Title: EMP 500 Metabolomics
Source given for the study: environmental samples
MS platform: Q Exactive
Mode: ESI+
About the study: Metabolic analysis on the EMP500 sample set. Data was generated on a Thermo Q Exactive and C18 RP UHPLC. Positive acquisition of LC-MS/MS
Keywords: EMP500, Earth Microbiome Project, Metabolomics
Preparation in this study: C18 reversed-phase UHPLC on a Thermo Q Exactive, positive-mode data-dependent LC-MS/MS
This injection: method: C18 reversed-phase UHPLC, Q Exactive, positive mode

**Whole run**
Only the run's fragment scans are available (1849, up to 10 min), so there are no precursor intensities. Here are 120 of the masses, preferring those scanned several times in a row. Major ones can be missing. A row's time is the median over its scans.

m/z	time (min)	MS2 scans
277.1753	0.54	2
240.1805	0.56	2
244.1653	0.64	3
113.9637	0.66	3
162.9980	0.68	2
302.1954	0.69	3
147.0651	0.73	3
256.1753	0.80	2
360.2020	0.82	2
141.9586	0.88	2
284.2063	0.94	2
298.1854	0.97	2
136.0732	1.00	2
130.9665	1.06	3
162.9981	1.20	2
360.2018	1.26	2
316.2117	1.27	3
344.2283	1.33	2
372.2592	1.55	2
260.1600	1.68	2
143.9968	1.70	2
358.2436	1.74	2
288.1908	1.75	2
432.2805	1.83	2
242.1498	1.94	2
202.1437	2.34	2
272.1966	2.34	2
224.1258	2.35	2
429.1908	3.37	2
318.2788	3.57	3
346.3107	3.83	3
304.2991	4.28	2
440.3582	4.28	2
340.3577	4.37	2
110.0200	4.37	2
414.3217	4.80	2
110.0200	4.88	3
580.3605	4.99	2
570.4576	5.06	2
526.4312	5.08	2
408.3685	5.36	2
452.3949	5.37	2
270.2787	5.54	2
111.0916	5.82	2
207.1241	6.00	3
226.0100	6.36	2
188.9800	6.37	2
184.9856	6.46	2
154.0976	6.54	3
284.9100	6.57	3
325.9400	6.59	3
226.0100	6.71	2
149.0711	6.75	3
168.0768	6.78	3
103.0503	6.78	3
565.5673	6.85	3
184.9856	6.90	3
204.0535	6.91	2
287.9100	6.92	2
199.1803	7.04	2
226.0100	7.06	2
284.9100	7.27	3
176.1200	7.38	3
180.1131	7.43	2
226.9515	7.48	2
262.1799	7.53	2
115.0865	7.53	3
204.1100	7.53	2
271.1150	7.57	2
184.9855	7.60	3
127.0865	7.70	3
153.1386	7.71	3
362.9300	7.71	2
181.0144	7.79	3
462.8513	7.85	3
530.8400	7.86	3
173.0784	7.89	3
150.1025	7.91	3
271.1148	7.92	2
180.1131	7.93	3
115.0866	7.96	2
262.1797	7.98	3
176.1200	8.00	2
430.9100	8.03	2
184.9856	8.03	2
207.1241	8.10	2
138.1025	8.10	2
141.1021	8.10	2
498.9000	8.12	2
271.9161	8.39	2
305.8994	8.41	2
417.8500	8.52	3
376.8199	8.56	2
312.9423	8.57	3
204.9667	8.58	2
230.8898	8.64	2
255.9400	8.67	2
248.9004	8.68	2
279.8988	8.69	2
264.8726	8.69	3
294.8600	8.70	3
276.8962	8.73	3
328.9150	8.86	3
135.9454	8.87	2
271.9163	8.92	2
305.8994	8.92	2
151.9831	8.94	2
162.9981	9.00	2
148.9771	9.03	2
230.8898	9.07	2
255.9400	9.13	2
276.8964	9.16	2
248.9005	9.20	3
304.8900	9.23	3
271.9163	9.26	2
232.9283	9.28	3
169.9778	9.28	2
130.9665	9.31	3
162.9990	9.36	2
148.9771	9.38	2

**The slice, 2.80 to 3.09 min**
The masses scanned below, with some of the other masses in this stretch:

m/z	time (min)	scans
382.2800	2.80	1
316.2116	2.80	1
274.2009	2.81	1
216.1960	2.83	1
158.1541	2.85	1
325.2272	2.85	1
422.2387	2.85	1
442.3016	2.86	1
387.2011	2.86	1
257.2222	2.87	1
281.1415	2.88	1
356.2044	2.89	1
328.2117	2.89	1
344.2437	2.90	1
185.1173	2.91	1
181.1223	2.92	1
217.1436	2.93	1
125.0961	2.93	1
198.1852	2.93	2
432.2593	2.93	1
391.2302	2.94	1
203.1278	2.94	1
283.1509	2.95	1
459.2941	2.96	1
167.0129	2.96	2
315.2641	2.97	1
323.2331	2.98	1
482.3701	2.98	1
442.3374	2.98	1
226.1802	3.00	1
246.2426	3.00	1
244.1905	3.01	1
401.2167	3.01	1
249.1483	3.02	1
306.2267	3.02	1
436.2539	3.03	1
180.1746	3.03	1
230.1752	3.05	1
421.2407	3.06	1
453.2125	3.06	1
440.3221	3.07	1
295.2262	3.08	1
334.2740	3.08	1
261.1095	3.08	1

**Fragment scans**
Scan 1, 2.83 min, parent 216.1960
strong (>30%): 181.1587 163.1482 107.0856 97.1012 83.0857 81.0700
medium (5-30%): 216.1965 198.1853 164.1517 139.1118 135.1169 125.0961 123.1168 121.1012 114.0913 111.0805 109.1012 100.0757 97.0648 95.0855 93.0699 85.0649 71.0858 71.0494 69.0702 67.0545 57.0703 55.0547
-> Fragment formulas: 163.1482 C12H19+, 83.0857 C6H11+. The ion is C12H26NO2+.

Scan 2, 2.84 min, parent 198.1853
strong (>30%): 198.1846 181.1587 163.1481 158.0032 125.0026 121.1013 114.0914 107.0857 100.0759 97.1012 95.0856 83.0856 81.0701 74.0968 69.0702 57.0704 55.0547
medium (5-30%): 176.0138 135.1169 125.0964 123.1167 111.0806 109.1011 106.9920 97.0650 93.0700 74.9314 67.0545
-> Fragment formulas: 163.1481 C12H19+, 83.0856 C6H11+, 69.0702 C5H9+. The ion is C12H24NO+.

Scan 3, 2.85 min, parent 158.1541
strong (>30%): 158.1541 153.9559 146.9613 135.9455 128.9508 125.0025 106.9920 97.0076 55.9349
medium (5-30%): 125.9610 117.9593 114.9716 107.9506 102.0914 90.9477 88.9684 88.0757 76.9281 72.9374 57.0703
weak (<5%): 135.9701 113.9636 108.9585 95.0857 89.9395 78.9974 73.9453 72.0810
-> Neutral losses: C4H8 to 102.0914. The ion is C9H20NO+. A better scan would help confirm this. Much of the strong signal is not assigned to this ion.

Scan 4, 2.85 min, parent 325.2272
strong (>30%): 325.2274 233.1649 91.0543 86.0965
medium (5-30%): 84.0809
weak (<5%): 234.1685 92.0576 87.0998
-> Assigned product ions: 91.0543 C7H7+, 86.0965 C5H12N+. Denatonium, C21H29N2O, [M]+, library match (level 2). SMILES CC[N+](CC)(CC(=O)Nc1c(C)cccc1C)Cc1ccccc1 No standard was run, so an isomer is possible.

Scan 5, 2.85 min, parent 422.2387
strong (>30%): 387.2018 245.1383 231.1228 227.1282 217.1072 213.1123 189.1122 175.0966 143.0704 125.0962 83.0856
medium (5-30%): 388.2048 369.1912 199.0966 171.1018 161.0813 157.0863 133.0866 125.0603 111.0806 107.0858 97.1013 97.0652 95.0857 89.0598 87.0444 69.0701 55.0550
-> Neutral losses: H2O + NH3 to 387.2018. Peaks explained: 387.2018 C19H31O8+, 245.1383 C12H21O5+, 227.1282 C12H19O4+, 217.1072 C10H17O5+, 213.1123 C11H17O4+, 143.0704 C7H11O3+. Tentative composition C19H36NO9+.

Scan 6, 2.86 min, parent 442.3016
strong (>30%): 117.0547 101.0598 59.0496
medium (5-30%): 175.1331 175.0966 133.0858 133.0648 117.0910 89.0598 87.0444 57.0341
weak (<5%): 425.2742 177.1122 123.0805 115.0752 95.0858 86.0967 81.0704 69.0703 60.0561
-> Likely formula C20H40O9 ([M+NH4]+, ion C20H44NO9+).

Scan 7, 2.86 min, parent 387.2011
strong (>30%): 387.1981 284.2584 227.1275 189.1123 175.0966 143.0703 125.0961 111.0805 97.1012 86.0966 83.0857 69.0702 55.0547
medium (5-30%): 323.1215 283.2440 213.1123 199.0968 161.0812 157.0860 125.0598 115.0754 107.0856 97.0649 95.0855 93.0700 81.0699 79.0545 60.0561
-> Small ions: 143.0703 C7H11O3+, 125.0961 C8H13O+, 97.1012 C7H13+, 83.0857 C6H11+, 69.0702 C5H9+.

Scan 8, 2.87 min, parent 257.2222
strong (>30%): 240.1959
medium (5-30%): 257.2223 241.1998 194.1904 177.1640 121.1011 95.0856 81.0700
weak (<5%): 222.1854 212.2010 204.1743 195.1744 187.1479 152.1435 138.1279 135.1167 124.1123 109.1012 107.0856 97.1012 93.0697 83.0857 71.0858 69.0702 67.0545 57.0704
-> Fragments: 240.1959 C14H26NO2+, 194.1904 C13H24N+, 177.1640 C13H21+, 121.1011 C9H13+, 95.0856 C7H11+, 81.0700 C6H9+. Likely formula C14H28N2O2 ([M+H]+, ion C14H29N2O2+).
Ranked candidates: tetradecanediamide, NC(=O)CCCCCCCCCCCCC(N)=O as [M+H]+ (0.44) | 13-cyanotridecanoic acid, N#CCCCCCCCCCCCCC(=O)O as [M+NH4]+ (0.07) | not listed (0.49)

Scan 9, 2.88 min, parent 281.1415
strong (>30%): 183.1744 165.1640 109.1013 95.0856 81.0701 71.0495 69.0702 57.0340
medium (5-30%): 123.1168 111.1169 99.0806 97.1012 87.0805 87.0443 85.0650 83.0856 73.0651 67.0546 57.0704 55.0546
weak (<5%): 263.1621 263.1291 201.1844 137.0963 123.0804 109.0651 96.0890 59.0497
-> Ranked ion formulas (unconfirmed): C12H25O5S+, score 0.89. Top candidate: [M+H]+ of C12H24O5S. Assuming C12H25O5S+: assigned ions: 109.1013 C8H13+, 95.0856 C7H11+, 71.0495 C4H7O+, 57.0340 C3H5O+.

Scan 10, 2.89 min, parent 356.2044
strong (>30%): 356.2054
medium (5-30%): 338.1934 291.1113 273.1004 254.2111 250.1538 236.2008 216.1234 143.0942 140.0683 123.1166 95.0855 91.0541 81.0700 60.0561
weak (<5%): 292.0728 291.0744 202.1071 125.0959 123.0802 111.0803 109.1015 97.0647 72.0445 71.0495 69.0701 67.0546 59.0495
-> Neutral losses: H2O to 338.1934. Likely formula C16H31NO6 ([M+Na]+, ion C16H31NNaO6+). This ion alone may not settle the call.

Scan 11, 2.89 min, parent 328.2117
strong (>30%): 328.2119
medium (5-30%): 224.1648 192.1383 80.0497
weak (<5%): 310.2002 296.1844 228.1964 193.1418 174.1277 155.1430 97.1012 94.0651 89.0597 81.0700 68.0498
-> Fragments: 310.2002 C17H28NO4+, 224.1648 C13H22NO2+, 192.1383 C12H18NO+, 174.1277 C12H16N+, 155.1430 C10H19O+, 80.0497 C5H6N+. Tentative composition C17H30NO5+.

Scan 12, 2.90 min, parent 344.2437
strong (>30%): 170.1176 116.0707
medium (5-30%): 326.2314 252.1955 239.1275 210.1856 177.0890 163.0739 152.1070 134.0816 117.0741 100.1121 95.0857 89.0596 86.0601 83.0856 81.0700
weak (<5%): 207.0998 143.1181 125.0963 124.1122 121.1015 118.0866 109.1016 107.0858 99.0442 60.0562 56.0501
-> Assigned product ions: 252.1955 C15H26NO2+, 170.1176 C9H16NO2+, 116.0707 C5H10NO2+, 86.0601 C4H8NO+. Likely formula C18H33NO5 ([M+H]+, ion C18H34NO5+).

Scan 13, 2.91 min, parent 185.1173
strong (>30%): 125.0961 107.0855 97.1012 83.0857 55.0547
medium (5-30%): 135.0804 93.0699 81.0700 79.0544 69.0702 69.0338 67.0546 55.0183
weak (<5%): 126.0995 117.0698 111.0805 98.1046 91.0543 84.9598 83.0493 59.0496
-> Assigned ions: 125.0961 C8H13O+, 107.0855 C8H11+, 97.1012 C7H13+, 83.0857 C6H11+, 79.0544 C6H7+, 55.0547 C4H7+. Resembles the [M+H-H2O]+ spectrum of Azelaic acid (O=C(O)CCCCCCCC(=O)O, m/z 171.1016); the precursor differs by +CH2. (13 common, 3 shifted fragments) Ion formula C10H17O3+. Probably one more CH2 (methylated form or homolog); the site is not known. Treat the relationship as a lead only.

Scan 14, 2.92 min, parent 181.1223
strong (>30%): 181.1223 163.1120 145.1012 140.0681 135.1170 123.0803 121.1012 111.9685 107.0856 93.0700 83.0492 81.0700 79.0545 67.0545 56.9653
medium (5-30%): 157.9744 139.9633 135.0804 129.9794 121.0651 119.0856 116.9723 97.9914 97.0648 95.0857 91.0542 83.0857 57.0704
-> Assigned ions: 135.1170 C10H15+, 121.1012 C9H13+, 67.0545 C5H7+. The ion is C11H17O2+.

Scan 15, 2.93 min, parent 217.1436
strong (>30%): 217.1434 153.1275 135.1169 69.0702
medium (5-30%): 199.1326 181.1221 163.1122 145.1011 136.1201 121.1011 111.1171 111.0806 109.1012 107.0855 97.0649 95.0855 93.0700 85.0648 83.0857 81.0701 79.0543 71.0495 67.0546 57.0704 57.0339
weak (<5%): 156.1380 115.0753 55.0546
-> Neutral losses: CH2O2 + H2O to 153.1275. Fragment formulas: 153.1275 C10H17O+, 135.1169 C10H15+, 107.0855 C8H11+, 97.0649 C6H9O+, 93.0700 C7H9+, 69.0702 C5H9+. [M+H]+ of C11H20O4, probably Undecanedioic acid, O=C(O)CCCCCCCCCC(=O)O.
Ranked candidates for C11H20O4 [M+H]+: Undecanedioic acid, O=C(O)CCCCCCCCCC(=O)O (0.86) | not listed (0.14)

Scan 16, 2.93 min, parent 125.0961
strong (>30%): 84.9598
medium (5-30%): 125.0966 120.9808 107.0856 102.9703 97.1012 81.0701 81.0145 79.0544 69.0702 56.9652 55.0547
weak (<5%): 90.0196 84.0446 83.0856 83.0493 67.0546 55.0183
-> Neutral losses: CO to 97.1012. Assigned ions: 97.1012 C7H13+, 55.0547 C4H7+. Tentative composition C8H13O+. May be an in-source fragment. Much of the strong signal is not assigned to this ion.

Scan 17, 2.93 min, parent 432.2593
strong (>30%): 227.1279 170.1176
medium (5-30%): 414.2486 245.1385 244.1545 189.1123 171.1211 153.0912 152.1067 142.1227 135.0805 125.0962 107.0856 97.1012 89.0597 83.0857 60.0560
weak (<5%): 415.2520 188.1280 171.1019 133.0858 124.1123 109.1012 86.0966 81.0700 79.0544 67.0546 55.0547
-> Assigned ions: 227.1279 C12H19O4+, 170.1176 C9H16NO2+. The ion is C21H38NO8+.

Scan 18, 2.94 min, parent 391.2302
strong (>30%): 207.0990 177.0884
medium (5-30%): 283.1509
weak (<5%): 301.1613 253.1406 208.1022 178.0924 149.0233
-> Assigned ions: 253.1406 C9H21N2O6+, 207.0990 C8H11N6O+, 177.0884 C7H9N6+. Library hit: Hexa(methoxymethyl)melamine; C15H30N6O6; [M+H]+; COCN(COC)c1nc(N(COC)COC)nc(N(COC)COC)n1.

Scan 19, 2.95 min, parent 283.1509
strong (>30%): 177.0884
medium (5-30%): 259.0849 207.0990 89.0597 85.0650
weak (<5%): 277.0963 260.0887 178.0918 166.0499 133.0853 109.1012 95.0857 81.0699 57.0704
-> Tentative composition C13H24NaO5+. This ion alone may not settle the call.

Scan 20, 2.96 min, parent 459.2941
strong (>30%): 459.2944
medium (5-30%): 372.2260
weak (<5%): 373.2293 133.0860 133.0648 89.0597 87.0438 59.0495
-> Assigned ions: 372.2260 C19H31N3NaO3+, 133.0648 C9H9O+, 59.0495 C3H7O+. Likely formula C23H40N4O4 ([M+Na]+, ion C23H40N4NaO4+).
Ranked candidates for C23H40N4O4 [M+Na]+: CC1=CC(CNC(=O)N2CCOCC2)C(C(C)C)CC1CC(=O)N1CC[N+](C)([O-])CC1 (in silico) (0.17) | CCC(C)(C)C1CCC2(CC1)NC(=O)N(CC(=O)NCC(C)(C)N1CCOCC1)C2=O (0.03) | not listed (0.80)

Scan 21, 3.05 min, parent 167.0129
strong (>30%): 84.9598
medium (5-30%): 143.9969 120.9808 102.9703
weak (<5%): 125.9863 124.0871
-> Likely inorganic or metal-containing ion.

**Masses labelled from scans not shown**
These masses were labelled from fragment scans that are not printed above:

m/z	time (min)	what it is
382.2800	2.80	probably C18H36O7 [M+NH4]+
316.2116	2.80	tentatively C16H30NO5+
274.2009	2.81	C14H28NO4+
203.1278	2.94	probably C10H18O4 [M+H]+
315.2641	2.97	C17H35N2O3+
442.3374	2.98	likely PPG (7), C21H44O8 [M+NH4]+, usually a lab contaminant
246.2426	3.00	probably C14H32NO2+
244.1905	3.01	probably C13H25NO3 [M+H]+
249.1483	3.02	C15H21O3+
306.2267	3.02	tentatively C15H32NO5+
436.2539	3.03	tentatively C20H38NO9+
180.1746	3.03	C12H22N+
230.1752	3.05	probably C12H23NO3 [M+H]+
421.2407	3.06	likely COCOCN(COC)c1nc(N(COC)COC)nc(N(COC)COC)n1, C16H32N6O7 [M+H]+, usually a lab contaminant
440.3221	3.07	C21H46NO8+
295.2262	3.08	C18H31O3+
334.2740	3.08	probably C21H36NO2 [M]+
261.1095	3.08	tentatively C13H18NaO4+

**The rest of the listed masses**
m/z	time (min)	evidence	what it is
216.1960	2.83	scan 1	C12H26NO2+
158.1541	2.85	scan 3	probably C9H20NO+ (the spectrum may be mixed)
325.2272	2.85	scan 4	putatively Denatonium, C21H29N2O [M]+, usually a lab contaminant
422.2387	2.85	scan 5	tentatively C19H36NO9+
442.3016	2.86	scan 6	probably C20H40O9 [M+NH4]+
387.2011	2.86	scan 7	unassigned
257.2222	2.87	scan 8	probably C14H28N2O2 [M+H]+
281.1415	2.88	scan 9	unassigned
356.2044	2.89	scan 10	probably C16H31NO6 [M+Na]+
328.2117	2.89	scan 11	tentatively C17H30NO5+
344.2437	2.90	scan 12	probably C18H33NO5 [M+H]+
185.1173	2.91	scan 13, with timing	probably [M+H-H2O]+ of the molecule that gives 203.1278 (C10H18O4)
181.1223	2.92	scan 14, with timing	probably [M+H-2H2O]+ of the molecule that gives 217.1436 (likely Undecanedioic acid)
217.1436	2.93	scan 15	likely Undecanedioic acid, C11H20O4 [M+H]+
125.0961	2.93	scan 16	tentatively C8H13O+ (the spectrum may be mixed)
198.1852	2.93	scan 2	C12H24NO+
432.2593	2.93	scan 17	C21H38NO8+
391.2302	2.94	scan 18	putatively Hexa(methoxymethyl)melamine, C15H30N6O6 [M+H]+, usually a lab contaminant
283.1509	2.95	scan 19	tentatively C13H24NaO5+
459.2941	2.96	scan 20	probably C23H40N4O4 [M+Na]+
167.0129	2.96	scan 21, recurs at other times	probably an inorganic or metal-containing ion (perhaps background, or a peak's tail)
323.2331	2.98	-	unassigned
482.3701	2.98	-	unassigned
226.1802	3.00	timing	probably [M+H-H2O]+ of the molecule that gives 244.1905 (C13H25NO3)
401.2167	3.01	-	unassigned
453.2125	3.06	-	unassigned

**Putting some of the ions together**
- At 2.93 min, 2 masses probably come from one molecule, likely Undecanedioic acid (C11H20O4): 217.1436 [M+H]+ and 181.1223 [M+H-2H2O]+.
- At 2.94 min, 2 masses probably come from one molecule, C10H18O4: 203.1278 [M+H]+ and 185.1173 [M+H-H2O]+.
- At 3.01 min, 2 masses probably come from one molecule, C13H25NO3: 244.1905 [M+H]+ and 226.1802 [M+H-H2O]+.